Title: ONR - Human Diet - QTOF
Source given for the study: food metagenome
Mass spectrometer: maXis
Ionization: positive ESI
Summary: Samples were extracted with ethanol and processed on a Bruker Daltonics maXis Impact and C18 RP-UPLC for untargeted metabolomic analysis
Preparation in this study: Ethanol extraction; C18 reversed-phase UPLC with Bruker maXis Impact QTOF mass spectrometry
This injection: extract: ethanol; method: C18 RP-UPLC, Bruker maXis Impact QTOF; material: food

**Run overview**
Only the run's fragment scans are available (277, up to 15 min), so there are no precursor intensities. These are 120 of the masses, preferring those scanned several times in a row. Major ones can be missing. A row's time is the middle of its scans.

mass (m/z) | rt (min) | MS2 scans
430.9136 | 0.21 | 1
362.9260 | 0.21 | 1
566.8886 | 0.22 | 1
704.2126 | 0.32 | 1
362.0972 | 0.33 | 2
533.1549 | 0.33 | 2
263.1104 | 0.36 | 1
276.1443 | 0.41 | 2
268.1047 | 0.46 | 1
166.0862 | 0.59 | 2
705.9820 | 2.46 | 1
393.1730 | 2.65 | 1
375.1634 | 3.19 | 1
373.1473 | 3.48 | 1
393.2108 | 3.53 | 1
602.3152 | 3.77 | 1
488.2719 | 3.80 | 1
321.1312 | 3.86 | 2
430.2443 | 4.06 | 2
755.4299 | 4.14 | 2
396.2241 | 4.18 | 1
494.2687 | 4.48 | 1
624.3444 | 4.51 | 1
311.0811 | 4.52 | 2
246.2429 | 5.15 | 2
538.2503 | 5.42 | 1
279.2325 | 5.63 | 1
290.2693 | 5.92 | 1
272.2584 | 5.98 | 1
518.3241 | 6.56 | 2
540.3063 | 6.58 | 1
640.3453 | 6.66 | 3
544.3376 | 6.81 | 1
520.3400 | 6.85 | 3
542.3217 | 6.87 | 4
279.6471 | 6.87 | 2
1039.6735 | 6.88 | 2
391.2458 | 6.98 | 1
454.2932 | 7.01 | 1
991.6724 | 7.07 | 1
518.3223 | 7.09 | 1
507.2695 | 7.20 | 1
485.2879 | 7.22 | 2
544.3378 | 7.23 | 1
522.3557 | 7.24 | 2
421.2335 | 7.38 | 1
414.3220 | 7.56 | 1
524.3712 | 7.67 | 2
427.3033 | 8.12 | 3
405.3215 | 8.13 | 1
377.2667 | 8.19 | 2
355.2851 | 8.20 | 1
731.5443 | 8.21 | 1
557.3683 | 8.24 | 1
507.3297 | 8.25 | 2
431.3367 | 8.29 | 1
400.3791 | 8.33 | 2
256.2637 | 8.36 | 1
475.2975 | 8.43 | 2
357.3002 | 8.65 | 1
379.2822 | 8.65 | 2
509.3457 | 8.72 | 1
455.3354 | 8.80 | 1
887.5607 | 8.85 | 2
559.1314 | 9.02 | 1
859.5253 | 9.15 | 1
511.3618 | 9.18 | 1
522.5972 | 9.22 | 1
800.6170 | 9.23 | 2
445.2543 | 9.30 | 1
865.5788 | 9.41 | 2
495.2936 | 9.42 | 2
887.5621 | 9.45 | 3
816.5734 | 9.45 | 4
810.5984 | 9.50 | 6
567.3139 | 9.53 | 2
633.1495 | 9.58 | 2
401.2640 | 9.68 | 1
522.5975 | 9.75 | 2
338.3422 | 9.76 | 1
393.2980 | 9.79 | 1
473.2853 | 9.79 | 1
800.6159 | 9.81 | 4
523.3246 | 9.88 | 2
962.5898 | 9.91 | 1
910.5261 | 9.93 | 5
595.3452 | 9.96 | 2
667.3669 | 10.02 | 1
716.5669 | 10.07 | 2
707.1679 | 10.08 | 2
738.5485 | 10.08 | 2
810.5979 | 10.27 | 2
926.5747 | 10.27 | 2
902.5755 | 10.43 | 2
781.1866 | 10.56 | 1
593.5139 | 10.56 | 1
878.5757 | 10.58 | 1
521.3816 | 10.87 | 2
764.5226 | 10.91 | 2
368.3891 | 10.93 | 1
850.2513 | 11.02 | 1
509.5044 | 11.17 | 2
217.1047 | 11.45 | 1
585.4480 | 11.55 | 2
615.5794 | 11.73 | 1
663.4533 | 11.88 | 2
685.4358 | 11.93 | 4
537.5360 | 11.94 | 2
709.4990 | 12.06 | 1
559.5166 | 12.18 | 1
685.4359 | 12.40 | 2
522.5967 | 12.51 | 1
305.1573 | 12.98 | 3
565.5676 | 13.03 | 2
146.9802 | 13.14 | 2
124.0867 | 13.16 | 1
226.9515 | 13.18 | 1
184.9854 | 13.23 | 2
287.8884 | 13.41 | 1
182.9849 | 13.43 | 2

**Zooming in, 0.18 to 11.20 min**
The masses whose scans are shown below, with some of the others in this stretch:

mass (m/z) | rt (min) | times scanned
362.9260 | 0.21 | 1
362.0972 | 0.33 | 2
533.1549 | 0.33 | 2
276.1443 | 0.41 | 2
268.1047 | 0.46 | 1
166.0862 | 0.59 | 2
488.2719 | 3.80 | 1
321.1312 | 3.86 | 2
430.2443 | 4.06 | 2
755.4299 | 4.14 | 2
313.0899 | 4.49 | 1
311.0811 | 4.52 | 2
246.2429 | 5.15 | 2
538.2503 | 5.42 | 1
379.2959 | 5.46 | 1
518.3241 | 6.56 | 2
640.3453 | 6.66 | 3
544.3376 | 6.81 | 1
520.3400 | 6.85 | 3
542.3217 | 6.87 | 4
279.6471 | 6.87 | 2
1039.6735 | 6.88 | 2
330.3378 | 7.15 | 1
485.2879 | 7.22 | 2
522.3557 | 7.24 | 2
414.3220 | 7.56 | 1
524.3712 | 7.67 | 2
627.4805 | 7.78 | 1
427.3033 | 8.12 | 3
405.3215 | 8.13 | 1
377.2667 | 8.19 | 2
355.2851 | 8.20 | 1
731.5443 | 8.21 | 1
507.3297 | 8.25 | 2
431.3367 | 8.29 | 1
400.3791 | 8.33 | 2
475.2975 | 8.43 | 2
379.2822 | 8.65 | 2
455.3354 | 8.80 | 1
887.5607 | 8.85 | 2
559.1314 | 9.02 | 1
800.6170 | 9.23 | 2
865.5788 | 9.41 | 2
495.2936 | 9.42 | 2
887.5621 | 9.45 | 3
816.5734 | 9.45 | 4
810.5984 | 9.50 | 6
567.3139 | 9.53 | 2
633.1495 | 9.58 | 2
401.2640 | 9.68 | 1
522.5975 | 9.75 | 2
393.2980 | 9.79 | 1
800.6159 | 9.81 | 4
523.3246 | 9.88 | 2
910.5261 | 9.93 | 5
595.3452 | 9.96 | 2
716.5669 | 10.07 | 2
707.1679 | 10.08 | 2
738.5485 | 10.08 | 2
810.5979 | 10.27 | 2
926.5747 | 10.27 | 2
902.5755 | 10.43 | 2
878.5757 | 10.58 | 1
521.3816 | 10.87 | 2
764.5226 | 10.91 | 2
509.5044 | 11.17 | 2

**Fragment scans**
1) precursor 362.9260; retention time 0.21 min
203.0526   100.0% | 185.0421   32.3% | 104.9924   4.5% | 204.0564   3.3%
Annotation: Likely salt cluster ion. A better scan would help confirm this.

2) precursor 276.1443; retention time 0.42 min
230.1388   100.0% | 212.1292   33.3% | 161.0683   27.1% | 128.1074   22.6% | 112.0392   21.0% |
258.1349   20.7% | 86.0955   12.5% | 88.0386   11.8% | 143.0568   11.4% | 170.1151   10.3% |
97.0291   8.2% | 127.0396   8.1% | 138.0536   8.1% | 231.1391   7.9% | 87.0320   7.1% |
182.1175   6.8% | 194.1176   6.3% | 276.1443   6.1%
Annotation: Composition C12H22NO6+; not identified further. Class: Carboxylic acids and derivatives.
Annotated peaks:
- 86.0955: C5H12N+ (loss of C7H10O6)
- 88.0386: C3H6NO2+ (loss of C9H16O4)
- 97.0291: C5H5O2+ (loss of C7H17NO4)
- 112.0392: C5H6NO2+ (loss of C7H16O4)
- 127.0396: C6H7O3+ (loss of C6H15NO3)
- 128.1074: C7H14NO+ (loss of C5H8O5)
- 182.1175: C10H16NO2+ (loss of C2H6O4)
- 194.1176: C11H16NO2+
- 230.1388: C11H20NO4+ (loss of CH2O2)
- 276.1443: C12H22NO6+ (precursor)
Chance of each structure for C12H23NO7 [M+H-H2O]+:
- CC(C)CC(NCC(=O)C(O)C(O)C(O)CO)C(=O)O: 0.18
- CC(C)CC(NC(C=O)C(O)C(O)C(O)CO)C(=O)O: 0.16
- none of these: 0.66

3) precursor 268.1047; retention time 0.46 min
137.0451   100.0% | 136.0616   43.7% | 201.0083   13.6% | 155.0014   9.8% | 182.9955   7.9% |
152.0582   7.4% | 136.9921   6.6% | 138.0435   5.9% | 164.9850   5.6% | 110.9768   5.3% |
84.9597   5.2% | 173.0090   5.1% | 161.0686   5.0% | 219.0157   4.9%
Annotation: [M+H]+ of C10H13N5O4; best candidate, uncertain: Adenosine, Nc1ncnc2c1ncn2C1OC(CO)C(O)C1O. A better scan would help confirm this.
Annotated peaks:
- 136.0616: C5H6N5+ (loss of C5H8O4)
- 137.0451: C5H5N4O+ (loss of C5H9NO3)
Chance of each structure for C10H13N5O4 [M+H]+:
- Adenosine, Nc1ncnc2c1ncn2C1OC(CO)C(O)C1O: 0.53
- none of these: 0.47

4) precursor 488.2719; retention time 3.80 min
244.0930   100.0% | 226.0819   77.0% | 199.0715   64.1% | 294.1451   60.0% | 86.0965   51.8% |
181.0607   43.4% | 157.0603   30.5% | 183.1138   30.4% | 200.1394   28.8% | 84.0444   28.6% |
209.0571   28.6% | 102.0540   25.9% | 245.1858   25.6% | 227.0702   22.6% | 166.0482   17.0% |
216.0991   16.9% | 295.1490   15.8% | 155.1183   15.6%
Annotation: Likely formula C21H37N5O8 ([M+H]+, ion C21H38N5O8+). Class: Polypeptides.
Annotated peaks:
- 84.0444: C4H6NO+
- 86.0965: C5H12N+
- 102.0540: C4H8NO2+
- 155.1183: C8H15N2O+
- 157.0603: C6H9N2O3+
- 166.0482: C6H6N4O2+•
- 181.0607: C8H9N2O3+
- 199.0715: C8H11N2O4+
- 200.1394: C9H18N3O2+
- 209.0571: C12H7N3O+•
- 226.0819: C9H12N3O4+
- 227.0702: C14H11O3+
- 244.0930: C9H14N3O5+
- 245.1858: C12H25N2O3+
- 294.1451: C14H20N3O4+ (loss of C7H18N2O4)
Chance of each structure for C21H37N5O8 [M+H]+:
- CC(C)CC(NC(=O)C(CC(C)C)NC(=O)C(CC(N)=O)NC(=O)C(N)CCC(=O)O)C(=O)O (in silico): 0.06
- CCC(C)C(NC(=O)C(CC(N)=O)NC(=O)C(N)CCC(=O)O)C(=O)NC(CC(C)C)C(=O)O (in silico): 0.05
- CCC(C)C(NC(=O)C(CC(C)C)NC(=O)C(CC(N)=O)NC(=O)C(N)CCC(=O)O)C(=O)O (in silico): 0.03
- none of these: 0.86

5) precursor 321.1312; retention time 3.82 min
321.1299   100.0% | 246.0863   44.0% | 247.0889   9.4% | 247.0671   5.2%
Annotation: Composition C15H22NaO6+; not identified further.
Annotated peaks:
- 246.0863: C12H15NaO4+•
- 321.1299: C15H22NaO6+ (precursor)

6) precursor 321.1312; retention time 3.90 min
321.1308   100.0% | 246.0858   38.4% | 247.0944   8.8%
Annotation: Composition C15H22NaO6+; not identified further.
Annotated peaks:
- 246.0858: C12H15NaO4+•
- 247.0944: C12H16NaO4+ (loss of C3H6O2)
- 321.1308: C15H22NaO6+ (precursor)

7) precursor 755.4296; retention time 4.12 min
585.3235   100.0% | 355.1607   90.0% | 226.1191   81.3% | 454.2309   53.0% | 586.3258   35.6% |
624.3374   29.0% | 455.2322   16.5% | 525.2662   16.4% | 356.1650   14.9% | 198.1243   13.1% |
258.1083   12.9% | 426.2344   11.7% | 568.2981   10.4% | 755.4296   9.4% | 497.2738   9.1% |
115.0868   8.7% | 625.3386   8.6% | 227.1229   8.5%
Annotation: Likely formula C34H58N8O11 ([M+H]+, ion C34H59N8O11+).
Annotated peaks:
- 115.0868: C5H11N2O+
- 198.1243: C9H16N3O2+
- 226.1191: C10H16N3O3+
- 497.2738: C26H41O9+
- 568.2981: C26H42N5O9+ (loss of C8H17N3O2)
- 755.4296: C34H59N8O11+ (precursor)

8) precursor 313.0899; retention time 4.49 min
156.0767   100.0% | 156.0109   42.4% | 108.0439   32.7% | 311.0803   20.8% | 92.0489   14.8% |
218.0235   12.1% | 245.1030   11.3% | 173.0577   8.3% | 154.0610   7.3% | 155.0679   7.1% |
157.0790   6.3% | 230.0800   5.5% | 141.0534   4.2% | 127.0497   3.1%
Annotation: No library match. Formula: undetermined. Fragments with one fitting formula: 154.0610 C6H8N3O2+, 92.0489 C6H6N+.

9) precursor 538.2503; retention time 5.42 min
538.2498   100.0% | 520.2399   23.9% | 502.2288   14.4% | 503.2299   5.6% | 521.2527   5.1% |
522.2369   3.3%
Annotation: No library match. Formula: undetermined. Neutral losses: H2O to 520.2399, 2 H2O to 502.2288.

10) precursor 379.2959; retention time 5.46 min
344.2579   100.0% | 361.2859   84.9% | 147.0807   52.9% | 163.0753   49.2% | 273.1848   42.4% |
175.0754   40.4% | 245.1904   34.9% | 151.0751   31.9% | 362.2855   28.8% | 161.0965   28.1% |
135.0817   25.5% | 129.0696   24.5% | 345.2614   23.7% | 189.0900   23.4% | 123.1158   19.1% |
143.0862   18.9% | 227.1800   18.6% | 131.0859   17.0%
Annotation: Ion formula probably C22H39N2O3+.
Annotated peaks:
- 123.1158: C9H15+
- 129.0696: C10H9+
- 131.0859: C10H11+
- 143.0862: C11H11+
- 147.0807: C10H11O+
- 151.0751: C9H11O2+
- 161.0965: C11H13O+
- 163.0753: C10H11O2+
- 175.0754: C11H11O2+
- 189.0900: C12H13O2+
- 245.1904: C17H25O+ (loss of C5H14N2O2)
- 344.2579: C22H34NO2+ (loss of H2O + NH3)
- 361.2859: C22H37N2O2+ (loss of H2O)

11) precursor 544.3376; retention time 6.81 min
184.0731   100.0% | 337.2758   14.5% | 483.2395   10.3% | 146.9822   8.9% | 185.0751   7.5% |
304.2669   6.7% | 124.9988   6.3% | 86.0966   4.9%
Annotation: Tentatively the lipid LPC 20:4 (C28H50NO7P, [M+H]+). A better scan would help confirm this.
Annotated peaks:
- 86.0966: C5H12N+
- 124.9988: C2H6O4P+
- 184.0731: C5H15NO4P+

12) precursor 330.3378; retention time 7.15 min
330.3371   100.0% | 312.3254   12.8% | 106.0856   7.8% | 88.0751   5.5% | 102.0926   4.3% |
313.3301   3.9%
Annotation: Composition C20H44NO2+; not identified further.
Annotated peaks:
- 312.3254: C20H42NO+ (loss of H2O)
- 330.3371: C20H44NO2+ (precursor)

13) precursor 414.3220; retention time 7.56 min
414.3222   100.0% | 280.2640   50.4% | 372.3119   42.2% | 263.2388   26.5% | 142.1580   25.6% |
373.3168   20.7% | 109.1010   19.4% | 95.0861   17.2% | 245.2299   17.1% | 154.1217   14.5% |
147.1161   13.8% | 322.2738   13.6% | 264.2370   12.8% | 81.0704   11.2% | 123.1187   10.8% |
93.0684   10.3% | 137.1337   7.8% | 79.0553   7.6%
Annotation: Likely formula C23H43NO5 ([M+H]+, ion C23H44NO5+).
Annotated peaks:
- 81.0704: C6H9+
- 95.0861: C7H11+
- 109.1010: C8H13+
- 142.1580: C9H20N+
- 147.1161: C11H15+
- 154.1217: C9H16NO+
- 280.2640: C18H34NO+ (loss of C5H10O4)
- 322.2738: C20H36NO2+ (loss of C3H8O3)
- 372.3119: C21H42NO4+ (loss of C2H2O)
- 414.3222: C23H44NO5+ (precursor)

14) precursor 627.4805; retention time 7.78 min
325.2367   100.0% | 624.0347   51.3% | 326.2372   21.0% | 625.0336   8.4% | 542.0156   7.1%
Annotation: Composition C34H68NaO8+; not identified further.
Annotated peaks:
- 325.2367: C19H33O4+

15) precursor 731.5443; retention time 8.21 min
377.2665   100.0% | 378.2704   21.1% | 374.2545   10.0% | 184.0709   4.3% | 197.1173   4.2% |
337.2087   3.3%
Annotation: Composition C42H76NaO8+; not identified further.
Annotated peaks:
- 197.1173: C11H17O3+

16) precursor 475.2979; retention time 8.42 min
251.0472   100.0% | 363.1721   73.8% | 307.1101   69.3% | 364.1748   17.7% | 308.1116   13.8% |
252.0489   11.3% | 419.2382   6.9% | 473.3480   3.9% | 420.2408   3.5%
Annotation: Likely formula C28H43O4P ([M+H]+, ion C28H44O4P+).
Annotated peaks:
- 251.0472: C12H12O4P+
- 307.1101: C16H20O4P+ (loss of C12H24)
- 363.1721: C20H28O4P+ (loss of C8H16)

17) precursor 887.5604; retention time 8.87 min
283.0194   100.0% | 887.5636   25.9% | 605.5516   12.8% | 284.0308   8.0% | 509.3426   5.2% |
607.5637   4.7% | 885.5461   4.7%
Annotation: Likely formula C45H85O13P ([M+Na]+, ion C45H85NaO13P+). Class: Glycerophospholipids.
Annotated peaks:
- 283.0194: C6H13NaO9P+
- 509.3426: C27H50NaO7+
- 605.5516: C39H73O4+
- 887.5636: C45H85NaO13P+ (precursor)

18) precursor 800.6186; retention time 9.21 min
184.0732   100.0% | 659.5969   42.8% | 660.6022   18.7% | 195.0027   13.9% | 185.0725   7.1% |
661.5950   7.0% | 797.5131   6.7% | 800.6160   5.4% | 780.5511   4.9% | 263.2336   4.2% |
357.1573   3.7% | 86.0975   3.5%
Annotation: Composition C45H87NO8P+; not identified further. Class: Glycerophospholipids.
Annotated peaks:
- 184.0732: C5H15NO4P+
- 659.5969: C43H79O4+ (loss of C2H8NO4P)
- 800.6160: C45H87NO8P+ (precursor)

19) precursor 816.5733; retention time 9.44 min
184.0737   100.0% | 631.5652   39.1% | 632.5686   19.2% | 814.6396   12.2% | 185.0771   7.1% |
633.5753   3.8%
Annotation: PS 38:2, C44H82NO10P, [M+H]+; phosphatidylserine by its class-specific fragments.
Annotated peaks:
- 631.5652: C41H75O4+ (loss of C3H8NO6P)

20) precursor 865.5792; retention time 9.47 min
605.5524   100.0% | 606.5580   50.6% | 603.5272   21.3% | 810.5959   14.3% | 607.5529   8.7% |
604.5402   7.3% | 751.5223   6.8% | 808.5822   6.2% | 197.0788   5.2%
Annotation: Likely formula C45H85O13P ([M+H]+, ion C45H86O13P+).
Annotated peaks:
- 605.5524: C39H73O4+

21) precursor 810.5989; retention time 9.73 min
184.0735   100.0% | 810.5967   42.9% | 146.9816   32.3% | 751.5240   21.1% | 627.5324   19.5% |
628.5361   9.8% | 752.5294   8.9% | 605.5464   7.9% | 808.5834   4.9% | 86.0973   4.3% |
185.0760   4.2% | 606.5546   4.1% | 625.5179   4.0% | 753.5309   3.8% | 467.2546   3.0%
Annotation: Composition C44H86NNaO8P+; not identified further. Class: Glycerophospholipids.
Annotated peaks:
- 86.0973: C5H12N+
- 146.9816: C2H5NaO4P+
- 605.5464: C37H74NaO4+
- 751.5240: C41H77NaO8P+ (loss of C3H9N)
- 810.5967: C44H86NNaO8P+ (precursor)

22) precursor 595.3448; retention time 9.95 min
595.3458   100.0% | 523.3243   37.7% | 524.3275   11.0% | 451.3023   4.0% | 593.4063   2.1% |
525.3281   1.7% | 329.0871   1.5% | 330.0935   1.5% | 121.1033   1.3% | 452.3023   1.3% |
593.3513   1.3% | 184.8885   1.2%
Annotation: Likely formula C30H52O10 ([M+Na]+, ion C30H52NaO10+). Class: Carboxylic acids and derivatives.
Annotated peaks:
- 451.3023: C24H44NaO6+ (loss of C6H8O4)
- 595.3458: C30H52NaO10+ (precursor)
Chance of each structure for C30H52O10 [M+Na]+:
- CC(C)CCCCCCCCCCCCCCC(=O)OC(C)C(=O)OC(C)C(=O)OC(C)C(=O)OC(C)C(=O)O: 0.23
- CCCCCCCCCCCCCCCCCC(=O)OC(C)C(=O)OC(C)C(=O)OC(C)C(=O)OC(C)C(=O)O: 0.15
- none of these: 0.62

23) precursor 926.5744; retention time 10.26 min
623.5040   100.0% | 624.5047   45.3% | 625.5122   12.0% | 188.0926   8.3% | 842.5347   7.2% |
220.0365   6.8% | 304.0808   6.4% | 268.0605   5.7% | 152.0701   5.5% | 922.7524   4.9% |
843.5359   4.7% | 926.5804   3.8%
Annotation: Tentatively CCC=CCC=CCC=CCC=CCC=CCC=CCCC(=O)OC(COC(=O)CCCCCCCCCCCCCCC)COP(=O)(O)OCCNCC1(O)OCC(O)C(O)C1O or a related isomer (C49H84NO13P, [M+H]+). Class: Glycerophospholipids.
Annotated peaks:
- 152.0701: C8H10NO2+
- 220.0365: C7H11NO5P+
- 268.0605: C15H10NO4+
- 304.0808: C15H14NO6+
- 623.5040: C41H67O4+
- 842.5347: C48H77NO9P+
- 843.5359: C45H80O12P+ (loss of C4H5NO)
- 926.5804: C49H85NO13P+ (precursor)

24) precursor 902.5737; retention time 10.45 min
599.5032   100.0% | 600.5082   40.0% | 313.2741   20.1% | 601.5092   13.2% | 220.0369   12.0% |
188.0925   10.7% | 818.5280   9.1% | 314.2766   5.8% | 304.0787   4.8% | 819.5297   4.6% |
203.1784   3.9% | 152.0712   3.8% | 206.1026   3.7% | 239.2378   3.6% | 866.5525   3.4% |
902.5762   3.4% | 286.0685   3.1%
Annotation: Likely formula C47H84NO13P ([M+H]+, ion C47H85NO13P+). Class: Glycerophospholipids.
Annotated peaks:
- 220.0369: C7H11NO5P+
- 304.0787: C8H19NO9P+
- 313.2741: C19H37O3+
- 599.5032: C39H67O4+
- 902.5762: C47H85NO13P+ (precursor)
Chance of each structure for C47H84NO13P [M+H]+:
- CCCCCC=CCC=CCCCCCCCC(=O)OCC(COP(=O)(O)OCCNCC1(O)OCC(O)C(O)C1O)OC(=O)CCCCCCCC=CCC=CCCCCC (in silico): 0.22
- none of these: 0.78

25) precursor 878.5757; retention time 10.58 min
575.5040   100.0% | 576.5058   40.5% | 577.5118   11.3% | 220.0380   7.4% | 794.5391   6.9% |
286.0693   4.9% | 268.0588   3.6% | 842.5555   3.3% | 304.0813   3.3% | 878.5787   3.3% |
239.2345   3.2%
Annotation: Composition C45H85NO13P+; not identified further.
Annotated peaks:
- 575.5040: C37H67O4+
- 878.5787: C45H85NO13P+ (precursor)

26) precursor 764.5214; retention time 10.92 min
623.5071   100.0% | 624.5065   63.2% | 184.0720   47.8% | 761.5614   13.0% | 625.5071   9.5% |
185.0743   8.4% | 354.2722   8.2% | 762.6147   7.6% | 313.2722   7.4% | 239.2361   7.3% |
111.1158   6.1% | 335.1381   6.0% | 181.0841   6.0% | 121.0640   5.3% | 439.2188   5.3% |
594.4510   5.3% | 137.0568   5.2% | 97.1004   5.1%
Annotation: Composition C43H75NO8P+; not identified further.

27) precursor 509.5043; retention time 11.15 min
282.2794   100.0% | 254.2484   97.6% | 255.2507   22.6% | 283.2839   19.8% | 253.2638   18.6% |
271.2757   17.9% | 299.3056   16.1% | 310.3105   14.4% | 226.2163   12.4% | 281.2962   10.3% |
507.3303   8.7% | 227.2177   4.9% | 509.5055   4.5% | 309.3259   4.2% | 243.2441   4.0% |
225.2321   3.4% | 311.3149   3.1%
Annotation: Likely formula C32H64N2O2 ([M+H]+, ion C32H65N2O2+). Class: Fatty Acyls.
Annotated peaks:
- 226.2163: C14H28NO+
- 253.2638: C16H33N2+
- 254.2484: C16H32NO+
- 281.2962: C18H37N2+
- 282.2794: C18H36NO+
- 299.3056: C18H39N2O+
- 309.3259: C20H41N2+
- 310.3105: C20H40NO+ (loss of C12H25NO)
- 509.5055: C32H65N2O2+ (precursor)
Chance of each structure for C32H64N2O2 [M+H]+:
- N-[2-(tetradecanoylamino)ethyl]hexadecanamide, CCCCCCCCCCCCCCCC(=O)NCCNC(=O)CCCCCCCCCCCCC: 0.50
- none of these: 0.50

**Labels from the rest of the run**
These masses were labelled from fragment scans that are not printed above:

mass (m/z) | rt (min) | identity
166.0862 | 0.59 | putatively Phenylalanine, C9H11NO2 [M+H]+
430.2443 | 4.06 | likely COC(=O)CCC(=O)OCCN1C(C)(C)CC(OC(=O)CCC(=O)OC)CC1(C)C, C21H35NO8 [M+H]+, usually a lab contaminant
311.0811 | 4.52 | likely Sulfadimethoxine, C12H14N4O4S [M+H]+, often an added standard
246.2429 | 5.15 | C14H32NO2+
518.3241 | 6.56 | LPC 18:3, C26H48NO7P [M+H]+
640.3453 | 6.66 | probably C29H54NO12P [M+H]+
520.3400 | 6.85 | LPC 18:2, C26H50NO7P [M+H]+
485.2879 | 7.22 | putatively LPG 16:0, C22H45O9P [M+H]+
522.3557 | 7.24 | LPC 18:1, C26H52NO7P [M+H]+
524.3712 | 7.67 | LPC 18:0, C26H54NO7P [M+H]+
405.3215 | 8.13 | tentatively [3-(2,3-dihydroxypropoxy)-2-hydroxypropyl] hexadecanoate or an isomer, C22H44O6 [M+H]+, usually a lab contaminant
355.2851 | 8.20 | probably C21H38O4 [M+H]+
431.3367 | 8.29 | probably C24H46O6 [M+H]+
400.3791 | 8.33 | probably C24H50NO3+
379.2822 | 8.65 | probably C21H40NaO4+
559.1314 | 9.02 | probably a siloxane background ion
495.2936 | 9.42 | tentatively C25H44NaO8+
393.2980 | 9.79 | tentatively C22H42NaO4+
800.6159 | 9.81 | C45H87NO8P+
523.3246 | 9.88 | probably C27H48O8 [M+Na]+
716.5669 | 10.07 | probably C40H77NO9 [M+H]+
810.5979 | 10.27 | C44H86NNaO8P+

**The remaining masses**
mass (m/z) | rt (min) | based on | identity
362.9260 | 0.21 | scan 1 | probably a salt cluster ion
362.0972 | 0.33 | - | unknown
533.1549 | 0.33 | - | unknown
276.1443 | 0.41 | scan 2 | C12H22NO6+
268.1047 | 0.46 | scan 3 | tentatively Adenosine, C10H13N5O4 [M+H]+
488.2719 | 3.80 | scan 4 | probably C21H37N5O8 [M+H]+
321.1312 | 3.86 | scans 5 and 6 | C15H22NaO6+
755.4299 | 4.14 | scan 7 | probably C34H58N8O11 [M+H]+
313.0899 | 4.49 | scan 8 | unknown
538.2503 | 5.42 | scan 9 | unknown
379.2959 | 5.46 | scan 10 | tentatively C22H39N2O3+
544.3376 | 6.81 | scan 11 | tentatively LPC 20:4, C28H50NO7P [M+H]+
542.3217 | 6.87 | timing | probably [M+Na]+ of the molecule that gives 520.3400 (LPC 18:2)
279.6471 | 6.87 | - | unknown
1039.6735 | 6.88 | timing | probably [2M+H]+ of the molecule that gives 520.3400 (LPC 18:2)
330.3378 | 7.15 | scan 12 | C20H44NO2+
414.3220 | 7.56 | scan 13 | probably C23H43NO5 [M+H]+
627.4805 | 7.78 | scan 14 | C34H68NaO8+
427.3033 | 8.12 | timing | probably [M+Na]+ of the molecule that gives 405.3215 (C22H44O6), usually a lab contaminant
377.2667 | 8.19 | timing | probably [M+Na]+ of the molecule that gives 355.2851 (C21H38O4)
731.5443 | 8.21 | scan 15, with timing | probably [2M+Na]+ of the molecule that gives 355.2851 (C21H38O4)
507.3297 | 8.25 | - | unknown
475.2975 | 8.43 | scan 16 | probably C28H43O4P [M+H]+
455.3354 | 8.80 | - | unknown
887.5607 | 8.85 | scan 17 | probably C45H85O13P [M+Na]+
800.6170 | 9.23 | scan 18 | C45H87NO8P+
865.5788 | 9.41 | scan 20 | probably C45H85O13P [M+H]+
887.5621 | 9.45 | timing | probably [M+Na]+ of the molecule that gives 865.5788 (C45H85O13P)
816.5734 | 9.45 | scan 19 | PS 38:2, C44H82NO10P [M+H]+
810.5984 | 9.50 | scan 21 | C44H86NNaO8P+
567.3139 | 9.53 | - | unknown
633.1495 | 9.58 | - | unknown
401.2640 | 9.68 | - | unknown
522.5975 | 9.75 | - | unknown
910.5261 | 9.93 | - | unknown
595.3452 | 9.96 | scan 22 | probably C30H52O10 [M+Na]+
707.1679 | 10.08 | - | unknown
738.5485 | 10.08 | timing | probably [M+Na]+ of the molecule that gives 716.5669 (C40H77NO9)
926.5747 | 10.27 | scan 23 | tentatively CCC=CCC=CCC=CCC=CCC=CCC=CCCC(=O)OC(COC(=O)CCCCCCCCCCCCCCC)COP(=O)(O)OCCNCC1(O)OCC(O)C(O)C1O or an isomer, C49H84NO13P [M+H]+
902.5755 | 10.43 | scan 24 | probably C47H84NO13P [M+H]+
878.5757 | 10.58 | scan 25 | C45H85NO13P+
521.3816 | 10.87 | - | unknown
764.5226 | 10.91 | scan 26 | probably C43H75NO8P+
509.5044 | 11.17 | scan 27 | probably C32H64N2O2 [M+H]+

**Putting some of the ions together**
- At 6.85 min, 3 masses probably come from one molecule, LPC 18:2 (C26H50NO7P): 520.3400 [M+H]+, 542.3217 [M+Na]+ and 1039.6735 [2M+H]+.
- At 8.13 min, 2 masses probably come from one molecule, tentatively [3-(2,3-dihydroxypropoxy)-2-hydroxypropyl] hexadecanoate or an isomer (C22H44O6), usually a lab contaminant: 405.3215 [M+H]+ and 427.3033 [M+Na]+.
- At 8.20 min, 3 masses probably come from one molecule, C21H38O4: 355.2851 [M+H]+, 377.2667 [M+Na]+ and 731.5443 [2M+Na]+.
- At 9.41 min, 2 masses probably come from one molecule, C45H85O13P: 865.5788 [M+H]+ and 887.5621 [M+Na]+.
- At 10.07 min, 2 masses probably come from one molecule, C40H77NO9: 716.5669 [M+H]+ and 738.5485 [M+Na]+.